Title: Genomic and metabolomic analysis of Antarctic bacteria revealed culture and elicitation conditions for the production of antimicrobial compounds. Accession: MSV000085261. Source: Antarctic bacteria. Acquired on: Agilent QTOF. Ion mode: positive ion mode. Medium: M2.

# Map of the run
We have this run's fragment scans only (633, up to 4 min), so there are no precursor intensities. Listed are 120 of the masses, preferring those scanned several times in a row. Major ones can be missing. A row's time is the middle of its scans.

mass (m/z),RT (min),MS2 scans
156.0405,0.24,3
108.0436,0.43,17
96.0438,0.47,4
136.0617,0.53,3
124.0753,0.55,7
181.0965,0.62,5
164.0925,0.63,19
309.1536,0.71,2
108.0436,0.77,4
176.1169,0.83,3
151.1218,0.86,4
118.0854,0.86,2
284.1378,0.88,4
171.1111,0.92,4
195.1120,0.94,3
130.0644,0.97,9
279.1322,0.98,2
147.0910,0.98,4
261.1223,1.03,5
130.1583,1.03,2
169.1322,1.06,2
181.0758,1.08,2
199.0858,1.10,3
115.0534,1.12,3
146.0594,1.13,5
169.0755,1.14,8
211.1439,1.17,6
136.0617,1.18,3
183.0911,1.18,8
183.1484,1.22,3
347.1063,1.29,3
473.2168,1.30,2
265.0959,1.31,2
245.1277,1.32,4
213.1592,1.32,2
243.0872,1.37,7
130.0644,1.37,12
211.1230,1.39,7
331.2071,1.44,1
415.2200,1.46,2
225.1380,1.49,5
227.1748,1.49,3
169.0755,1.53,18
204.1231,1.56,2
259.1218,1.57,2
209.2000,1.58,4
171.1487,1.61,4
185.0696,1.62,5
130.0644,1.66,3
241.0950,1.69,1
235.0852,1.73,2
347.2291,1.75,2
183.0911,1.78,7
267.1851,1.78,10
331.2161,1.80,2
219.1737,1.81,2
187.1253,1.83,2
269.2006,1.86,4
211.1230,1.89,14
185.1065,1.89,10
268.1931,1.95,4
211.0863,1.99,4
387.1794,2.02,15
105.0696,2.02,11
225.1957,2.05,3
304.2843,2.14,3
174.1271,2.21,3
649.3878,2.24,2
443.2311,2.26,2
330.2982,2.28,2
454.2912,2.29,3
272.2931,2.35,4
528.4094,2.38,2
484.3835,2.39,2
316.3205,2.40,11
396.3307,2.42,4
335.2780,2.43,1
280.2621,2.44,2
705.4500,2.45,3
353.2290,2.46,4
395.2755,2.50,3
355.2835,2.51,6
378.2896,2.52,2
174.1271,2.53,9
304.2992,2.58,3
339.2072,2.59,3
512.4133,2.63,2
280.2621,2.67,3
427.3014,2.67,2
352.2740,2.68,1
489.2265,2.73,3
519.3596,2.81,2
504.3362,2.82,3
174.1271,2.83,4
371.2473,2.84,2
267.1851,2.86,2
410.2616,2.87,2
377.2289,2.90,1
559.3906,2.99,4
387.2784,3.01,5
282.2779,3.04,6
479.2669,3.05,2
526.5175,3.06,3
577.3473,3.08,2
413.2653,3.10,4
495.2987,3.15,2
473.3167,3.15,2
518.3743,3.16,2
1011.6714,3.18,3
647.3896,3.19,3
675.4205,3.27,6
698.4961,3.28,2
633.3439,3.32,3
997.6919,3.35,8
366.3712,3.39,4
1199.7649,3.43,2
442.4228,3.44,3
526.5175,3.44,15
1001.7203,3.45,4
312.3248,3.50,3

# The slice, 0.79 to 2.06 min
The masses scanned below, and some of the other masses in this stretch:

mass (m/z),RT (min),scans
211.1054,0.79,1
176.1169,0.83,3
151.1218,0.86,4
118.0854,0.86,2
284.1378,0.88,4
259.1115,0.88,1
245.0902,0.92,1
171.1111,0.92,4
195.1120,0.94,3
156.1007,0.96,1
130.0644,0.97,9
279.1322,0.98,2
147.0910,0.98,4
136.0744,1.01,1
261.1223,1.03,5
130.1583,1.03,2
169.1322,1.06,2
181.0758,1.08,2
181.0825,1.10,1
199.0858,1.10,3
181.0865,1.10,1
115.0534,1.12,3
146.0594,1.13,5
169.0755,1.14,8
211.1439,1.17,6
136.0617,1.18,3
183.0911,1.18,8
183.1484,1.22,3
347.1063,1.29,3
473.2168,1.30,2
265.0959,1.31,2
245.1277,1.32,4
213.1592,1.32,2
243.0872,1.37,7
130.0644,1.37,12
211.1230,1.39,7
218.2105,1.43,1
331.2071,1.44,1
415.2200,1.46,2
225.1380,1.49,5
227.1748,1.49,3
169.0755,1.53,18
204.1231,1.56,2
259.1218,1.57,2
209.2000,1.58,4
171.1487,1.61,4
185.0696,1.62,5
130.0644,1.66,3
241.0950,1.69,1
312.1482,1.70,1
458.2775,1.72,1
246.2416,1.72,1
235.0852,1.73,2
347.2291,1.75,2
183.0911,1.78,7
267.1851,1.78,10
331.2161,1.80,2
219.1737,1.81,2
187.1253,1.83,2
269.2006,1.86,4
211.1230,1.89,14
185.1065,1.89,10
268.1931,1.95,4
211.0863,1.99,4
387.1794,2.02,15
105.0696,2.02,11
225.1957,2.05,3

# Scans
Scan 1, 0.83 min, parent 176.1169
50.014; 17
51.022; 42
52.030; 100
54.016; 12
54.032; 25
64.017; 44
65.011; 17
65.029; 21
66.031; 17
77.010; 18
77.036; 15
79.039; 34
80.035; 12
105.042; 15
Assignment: C10H14N3+; most likely C10H13N3 as [M+H]+. No structure assigned. This scan alone may not settle the call.

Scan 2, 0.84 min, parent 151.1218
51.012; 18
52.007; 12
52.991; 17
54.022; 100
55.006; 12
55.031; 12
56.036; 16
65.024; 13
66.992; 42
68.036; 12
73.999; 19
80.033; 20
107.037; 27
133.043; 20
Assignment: Ion formula probably C9H15N2+. This scan alone may not settle the call. Much of the strong signal is not assigned to this ion.

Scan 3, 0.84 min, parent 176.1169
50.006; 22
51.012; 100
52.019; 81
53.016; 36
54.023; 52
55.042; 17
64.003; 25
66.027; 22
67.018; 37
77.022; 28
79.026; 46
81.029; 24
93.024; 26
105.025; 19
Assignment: Ion formula probably C10H14N3+. This scan alone may not settle the call. Much of the strong signal is not assigned to this ion.

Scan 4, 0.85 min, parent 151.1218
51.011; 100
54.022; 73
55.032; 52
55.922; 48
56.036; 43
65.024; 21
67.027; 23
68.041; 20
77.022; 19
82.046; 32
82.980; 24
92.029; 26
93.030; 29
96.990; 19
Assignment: Ion formula probably C9H15N2+. This scan alone may not settle the call. Much of the strong signal is not assigned to this ion.

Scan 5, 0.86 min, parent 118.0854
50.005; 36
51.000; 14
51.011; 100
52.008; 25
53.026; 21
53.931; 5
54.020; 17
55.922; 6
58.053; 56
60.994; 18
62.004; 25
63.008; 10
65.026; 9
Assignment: The ion is C5H12NO2+. This scan alone may not settle the call. Much of the strong signal is not assigned to this ion.

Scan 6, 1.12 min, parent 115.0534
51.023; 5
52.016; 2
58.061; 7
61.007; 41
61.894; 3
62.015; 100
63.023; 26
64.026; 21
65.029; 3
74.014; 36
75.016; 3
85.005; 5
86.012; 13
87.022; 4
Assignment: The ion is C9H7+. May be an in-source fragment.

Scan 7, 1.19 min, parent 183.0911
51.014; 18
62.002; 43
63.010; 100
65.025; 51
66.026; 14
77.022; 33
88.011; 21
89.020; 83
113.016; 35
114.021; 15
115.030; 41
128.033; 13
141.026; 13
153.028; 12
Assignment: The ion is C12H11N2+. This scan alone may not settle the call. Much of the strong signal is not assigned to this ion.

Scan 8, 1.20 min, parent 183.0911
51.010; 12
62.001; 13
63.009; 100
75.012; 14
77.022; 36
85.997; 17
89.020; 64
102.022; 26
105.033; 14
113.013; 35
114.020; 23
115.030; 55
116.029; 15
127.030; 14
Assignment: The ion is C12H11N2+. This scan alone may not settle the call.

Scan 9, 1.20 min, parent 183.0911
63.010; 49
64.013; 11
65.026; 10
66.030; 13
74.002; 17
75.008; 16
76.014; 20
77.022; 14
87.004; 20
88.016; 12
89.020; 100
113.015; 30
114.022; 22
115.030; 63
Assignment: The ion is C12H11N2+. This scan alone may not settle the call. Much of the strong signal is not assigned to this ion.

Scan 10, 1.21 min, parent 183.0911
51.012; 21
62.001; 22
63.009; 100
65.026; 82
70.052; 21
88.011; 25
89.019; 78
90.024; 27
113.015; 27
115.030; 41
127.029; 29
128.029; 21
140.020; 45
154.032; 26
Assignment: The ion is C12H11N2+. This scan alone may not settle the call. Much of the strong signal is not assigned to this ion.

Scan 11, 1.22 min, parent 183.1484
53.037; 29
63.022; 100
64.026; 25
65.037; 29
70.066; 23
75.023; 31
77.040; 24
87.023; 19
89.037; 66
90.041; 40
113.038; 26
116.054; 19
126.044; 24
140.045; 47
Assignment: C10H19N2O+; most likely C10H18N2O as [M+H]+. No structure assigned. This scan alone may not settle the call.

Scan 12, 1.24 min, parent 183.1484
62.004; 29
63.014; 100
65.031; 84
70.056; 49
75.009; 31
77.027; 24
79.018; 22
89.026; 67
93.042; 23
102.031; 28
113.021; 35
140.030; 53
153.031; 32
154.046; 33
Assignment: Ion formula probably C10H19N2O+. This scan alone may not settle the call. Much of the strong signal is not assigned to this ion.

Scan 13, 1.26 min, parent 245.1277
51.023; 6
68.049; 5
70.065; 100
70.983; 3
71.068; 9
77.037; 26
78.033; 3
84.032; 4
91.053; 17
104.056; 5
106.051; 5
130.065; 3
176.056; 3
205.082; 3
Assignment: Assigned product ions: 91.053 C7H7+, 77.037 C6H5+, 70.065 C4H8N+, 51.023 C4H3+. Tentatively cyclo(L-Phe-D-Pro), O=C1NC(Cc2ccccc2)C(=O)N2CCCC12 or a related isomer (C14H16N2O2, [M+H]+).

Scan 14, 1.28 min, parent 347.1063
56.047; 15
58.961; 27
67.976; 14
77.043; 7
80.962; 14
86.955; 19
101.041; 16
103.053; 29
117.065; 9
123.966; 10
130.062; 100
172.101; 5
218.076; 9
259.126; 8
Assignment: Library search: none. Formula candidates: C17H19N2O4S+ 0.08.

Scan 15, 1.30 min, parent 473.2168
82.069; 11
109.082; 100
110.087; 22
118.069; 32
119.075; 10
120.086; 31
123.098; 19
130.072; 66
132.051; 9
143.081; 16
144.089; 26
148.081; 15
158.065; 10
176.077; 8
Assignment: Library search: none. No confident formula.

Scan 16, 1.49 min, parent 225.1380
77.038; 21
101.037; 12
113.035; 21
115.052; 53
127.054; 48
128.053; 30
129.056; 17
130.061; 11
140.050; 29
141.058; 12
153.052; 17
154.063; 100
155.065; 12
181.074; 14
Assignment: C15H17N2+; most likely C15H16N2 as [M+H]+. No structure assigned.
Ranked candidates for C15H16N2 [M+H]+: 1-butyl-9H-pyrido[3,4-b]indole, CCCCc1nccc2c1[nH]c1ccccc12 23%; 1-(2-methylpropyl)-9H-pyrido[3,4-b]indole, CC(C)Cc1nccc2c1[nH]c1ccccc12 17%; other 60%

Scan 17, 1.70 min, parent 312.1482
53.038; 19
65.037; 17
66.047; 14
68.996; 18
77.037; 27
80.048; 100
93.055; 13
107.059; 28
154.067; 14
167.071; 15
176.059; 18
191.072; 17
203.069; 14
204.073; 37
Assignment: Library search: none. No confident formula.

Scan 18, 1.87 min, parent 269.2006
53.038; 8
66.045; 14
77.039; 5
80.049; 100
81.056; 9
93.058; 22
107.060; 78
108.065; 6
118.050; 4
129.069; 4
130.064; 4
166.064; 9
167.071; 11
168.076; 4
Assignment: Peaks explained: 107.060 C6H7N2+, 80.049 C5H6N+, 53.038 C4H5+. Formula C18H24N2, ion [M+H]+. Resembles 6PPD (CC(C)CC(C)Nc1ccc(Nc2ccccc2)cc1) but not peak for peak; possibly an isomer.

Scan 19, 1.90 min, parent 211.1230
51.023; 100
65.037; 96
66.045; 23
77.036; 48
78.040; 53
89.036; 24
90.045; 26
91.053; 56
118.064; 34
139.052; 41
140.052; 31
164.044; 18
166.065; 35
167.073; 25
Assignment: Assigned ions: 91.053 C7H7+, 65.037 C5H5+, 51.023 C4H3+. C14H15N2+; most likely C14H14N2 as [M+H]+. No structure assigned.
Ranked candidates for C14H14N2 [M+H]+: N,N-diphenylaziridin-1-amine, c1ccc(N(c2ccccc2)N2CC2)cc1 7%; 2-ethenyl-1,1-diphenylhydrazine, C=CNN(c1ccccc1)c1ccccc1 5%; other 88%

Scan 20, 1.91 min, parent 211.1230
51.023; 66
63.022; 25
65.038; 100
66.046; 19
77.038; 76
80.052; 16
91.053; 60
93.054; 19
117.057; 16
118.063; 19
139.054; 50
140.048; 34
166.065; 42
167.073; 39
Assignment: Fragments: 166.065 C12H8N+, 139.054 C11H7+, 91.053 C7H7+, 77.038 C6H5+, 65.038 C5H5+, 51.023 C4H3+. C14H15N2+; most likely C14H14N2 as [M+H]+. No structure assigned.
Ranked candidates for C14H14N2 [M+H]+: N,N-diphenylaziridin-1-amine, c1ccc(N(c2ccccc2)N2CC2)cc1 7%; 2-ethenyl-1,1-diphenylhydrazine, C=CNN(c1ccccc1)c1ccccc1 5%; other 88%

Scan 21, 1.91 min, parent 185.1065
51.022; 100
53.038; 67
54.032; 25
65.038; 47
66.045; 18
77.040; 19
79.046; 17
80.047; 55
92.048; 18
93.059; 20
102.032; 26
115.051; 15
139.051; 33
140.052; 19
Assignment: C12H13N2+; most likely C12H12N2 as [M+H]+. No structure assigned. This scan alone may not settle the call.
Ranked candidates for C12H12N2 [M+H]+: N-Phenyl-1,4-benzenediamine, Nc1ccc(Nc2ccccc2)cc1 20%; 2-N-phenylbenzene-1,2-diamine, Nc1ccccc1Nc1ccccc1 4%; other 76%

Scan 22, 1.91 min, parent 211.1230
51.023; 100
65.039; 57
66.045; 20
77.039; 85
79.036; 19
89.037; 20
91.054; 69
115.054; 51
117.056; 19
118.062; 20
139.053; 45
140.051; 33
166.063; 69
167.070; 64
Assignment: Assigned ions: 139.053 C11H7+, 115.054 C9H7+, 91.054 C7H7+, 77.039 C6H5+, 65.039 C5H5+, 51.023 C4H3+. C14H15N2+; most likely C14H14N2 as [M+H]+. No structure assigned.
Ranked candidates for C14H14N2 [M+H]+: N,N-diphenylaziridin-1-amine, c1ccc(N(c2ccccc2)N2CC2)cc1 7%; 2-ethenyl-1,1-diphenylhydrazine, C=CNN(c1ccccc1)c1ccccc1 5%; other 88%

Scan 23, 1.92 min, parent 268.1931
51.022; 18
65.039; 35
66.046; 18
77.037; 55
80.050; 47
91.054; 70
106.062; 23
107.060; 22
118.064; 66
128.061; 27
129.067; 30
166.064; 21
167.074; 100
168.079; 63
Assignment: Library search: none. No confident formula. Low-mass fragments fit 91.054 C7H7+, 80.050 C5H6N+, 65.039 C5H5+. Commonly read as 91.054 (benzyl or tropylium), though other structures fit.

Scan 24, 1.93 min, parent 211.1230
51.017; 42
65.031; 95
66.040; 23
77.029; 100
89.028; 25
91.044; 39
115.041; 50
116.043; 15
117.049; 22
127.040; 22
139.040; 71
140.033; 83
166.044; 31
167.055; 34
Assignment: Ion formula probably C14H15N2+. This scan alone may not settle the call. Much of the strong signal is not assigned to this ion.

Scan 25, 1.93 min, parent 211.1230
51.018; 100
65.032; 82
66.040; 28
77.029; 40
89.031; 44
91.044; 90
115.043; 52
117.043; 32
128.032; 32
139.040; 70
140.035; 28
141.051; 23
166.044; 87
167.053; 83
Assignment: The ion is C14H15N2+. This scan alone may not settle the call. Much of the strong signal is not assigned to this ion.

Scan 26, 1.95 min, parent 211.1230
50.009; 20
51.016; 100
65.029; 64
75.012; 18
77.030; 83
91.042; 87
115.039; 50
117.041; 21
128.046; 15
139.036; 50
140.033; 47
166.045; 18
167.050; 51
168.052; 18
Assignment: The ion is C14H15N2+. This scan alone may not settle the call. Much of the strong signal is not assigned to this ion.

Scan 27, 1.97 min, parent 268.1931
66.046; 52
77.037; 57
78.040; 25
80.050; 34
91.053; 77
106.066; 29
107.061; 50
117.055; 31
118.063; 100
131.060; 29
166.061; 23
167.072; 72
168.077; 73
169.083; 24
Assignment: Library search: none. No confident formula. Low-mass fragments fit 80.050 C5H6N+.

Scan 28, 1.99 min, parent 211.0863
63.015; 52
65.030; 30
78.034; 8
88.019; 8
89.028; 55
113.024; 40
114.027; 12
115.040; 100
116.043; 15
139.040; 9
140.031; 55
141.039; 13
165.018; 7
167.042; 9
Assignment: Ion formula probably C13H11N2O+. This scan alone may not settle the call. Much of the strong signal is not assigned to this ion.

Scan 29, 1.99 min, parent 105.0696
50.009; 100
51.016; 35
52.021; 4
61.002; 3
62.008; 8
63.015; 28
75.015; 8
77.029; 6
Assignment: The ion is C8H9+. Much of the strong signal is not assigned to this ion.

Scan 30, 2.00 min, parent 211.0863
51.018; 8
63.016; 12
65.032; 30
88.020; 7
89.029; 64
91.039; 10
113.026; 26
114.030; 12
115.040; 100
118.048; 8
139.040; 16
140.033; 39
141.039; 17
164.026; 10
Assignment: Ion formula probably C13H11N2O+. This scan alone may not settle the call. Much of the strong signal is not assigned to this ion.

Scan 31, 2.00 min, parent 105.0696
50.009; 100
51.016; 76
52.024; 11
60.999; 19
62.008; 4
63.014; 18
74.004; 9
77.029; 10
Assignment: The ion is C8H9+. Much of the strong signal is not assigned to this ion.

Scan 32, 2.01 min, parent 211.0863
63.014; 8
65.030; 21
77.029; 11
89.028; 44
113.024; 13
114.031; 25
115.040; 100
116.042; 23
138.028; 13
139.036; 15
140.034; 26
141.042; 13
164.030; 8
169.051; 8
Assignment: Ion formula probably C13H11N2O+. This scan alone may not settle the call. Much of the strong signal is not assigned to this ion.

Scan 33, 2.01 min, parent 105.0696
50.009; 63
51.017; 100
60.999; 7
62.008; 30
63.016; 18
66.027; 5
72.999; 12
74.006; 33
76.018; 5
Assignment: The ion is C8H9+. Much of the strong signal is not assigned to this ion.

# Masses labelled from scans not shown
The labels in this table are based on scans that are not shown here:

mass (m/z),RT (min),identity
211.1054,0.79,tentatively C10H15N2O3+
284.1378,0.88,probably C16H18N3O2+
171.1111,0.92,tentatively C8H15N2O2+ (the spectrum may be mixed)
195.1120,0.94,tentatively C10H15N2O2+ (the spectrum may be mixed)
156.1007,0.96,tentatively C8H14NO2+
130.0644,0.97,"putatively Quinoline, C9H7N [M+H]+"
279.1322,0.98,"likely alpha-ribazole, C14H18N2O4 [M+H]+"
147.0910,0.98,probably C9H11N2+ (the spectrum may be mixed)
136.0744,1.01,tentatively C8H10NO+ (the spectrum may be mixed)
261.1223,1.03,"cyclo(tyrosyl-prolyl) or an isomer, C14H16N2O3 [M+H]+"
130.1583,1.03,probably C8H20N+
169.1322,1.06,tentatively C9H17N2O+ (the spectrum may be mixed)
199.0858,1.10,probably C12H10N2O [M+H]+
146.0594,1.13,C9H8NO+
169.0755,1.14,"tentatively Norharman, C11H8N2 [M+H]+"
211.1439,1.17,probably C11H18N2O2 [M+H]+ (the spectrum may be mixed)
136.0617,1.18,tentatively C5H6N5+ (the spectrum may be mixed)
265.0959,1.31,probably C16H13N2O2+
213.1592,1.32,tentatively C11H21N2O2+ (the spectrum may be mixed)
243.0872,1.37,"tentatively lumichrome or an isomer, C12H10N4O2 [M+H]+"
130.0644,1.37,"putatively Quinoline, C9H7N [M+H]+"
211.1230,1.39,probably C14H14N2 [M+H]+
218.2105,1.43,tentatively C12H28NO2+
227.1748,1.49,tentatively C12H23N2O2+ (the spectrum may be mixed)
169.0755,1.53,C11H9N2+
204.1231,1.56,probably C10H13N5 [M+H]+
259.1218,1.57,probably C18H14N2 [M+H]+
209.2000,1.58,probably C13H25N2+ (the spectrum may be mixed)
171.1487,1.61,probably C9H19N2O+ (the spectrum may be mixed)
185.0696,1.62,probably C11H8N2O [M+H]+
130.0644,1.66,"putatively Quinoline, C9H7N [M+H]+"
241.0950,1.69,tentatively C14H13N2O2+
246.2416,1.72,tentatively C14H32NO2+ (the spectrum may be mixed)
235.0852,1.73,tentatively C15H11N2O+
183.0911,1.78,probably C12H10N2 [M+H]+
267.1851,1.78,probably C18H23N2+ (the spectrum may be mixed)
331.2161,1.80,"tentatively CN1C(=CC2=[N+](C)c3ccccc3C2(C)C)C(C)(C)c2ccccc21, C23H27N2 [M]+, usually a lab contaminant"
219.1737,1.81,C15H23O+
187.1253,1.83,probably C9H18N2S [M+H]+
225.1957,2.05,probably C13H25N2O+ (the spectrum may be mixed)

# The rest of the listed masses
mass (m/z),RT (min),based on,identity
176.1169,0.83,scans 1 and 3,probably C10H13N3 [M+H]+
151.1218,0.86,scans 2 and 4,tentatively C9H15N2+ (the spectrum may be mixed)
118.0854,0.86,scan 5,probably C5H12NO2+ (the spectrum may be mixed)
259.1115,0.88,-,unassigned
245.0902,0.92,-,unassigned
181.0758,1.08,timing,probably [M+H-H2O]+ of the molecule that gives 199.0858 (C12H10N2O)
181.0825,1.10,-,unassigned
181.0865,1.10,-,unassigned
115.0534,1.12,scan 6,probably C9H7+
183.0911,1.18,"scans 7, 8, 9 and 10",probably C12H11N2+ (the spectrum may be mixed)
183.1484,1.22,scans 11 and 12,probably C10H18N2O [M+H]+
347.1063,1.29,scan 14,unassigned
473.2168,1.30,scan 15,unassigned
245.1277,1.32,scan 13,"tentatively cyclo(L-Phe-D-Pro) or an isomer, C14H16N2O2 [M+H]+"
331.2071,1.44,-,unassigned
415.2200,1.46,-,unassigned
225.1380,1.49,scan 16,probably C15H16N2 [M+H]+
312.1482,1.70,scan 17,unassigned
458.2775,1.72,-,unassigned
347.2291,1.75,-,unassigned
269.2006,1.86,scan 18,"tentatively 6PPD or an isomer, C18H24N2 [M+H]+, usually a lab contaminant"
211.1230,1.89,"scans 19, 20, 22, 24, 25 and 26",probably C14H14N2 [M+H]+
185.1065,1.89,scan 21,probably C12H12N2 [M+H]+
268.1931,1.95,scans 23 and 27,unassigned
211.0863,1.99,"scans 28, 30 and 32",tentatively C13H11N2O+ (the spectrum may be mixed)
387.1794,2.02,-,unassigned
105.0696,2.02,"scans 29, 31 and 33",probably C8H9+ (the spectrum may be mixed)

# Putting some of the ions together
- At 1.10 min, 2 masses probably come from one molecule, C12H10N2O: 199.0858 [M+H]+ and 181.0758 [M+H-H2O]+.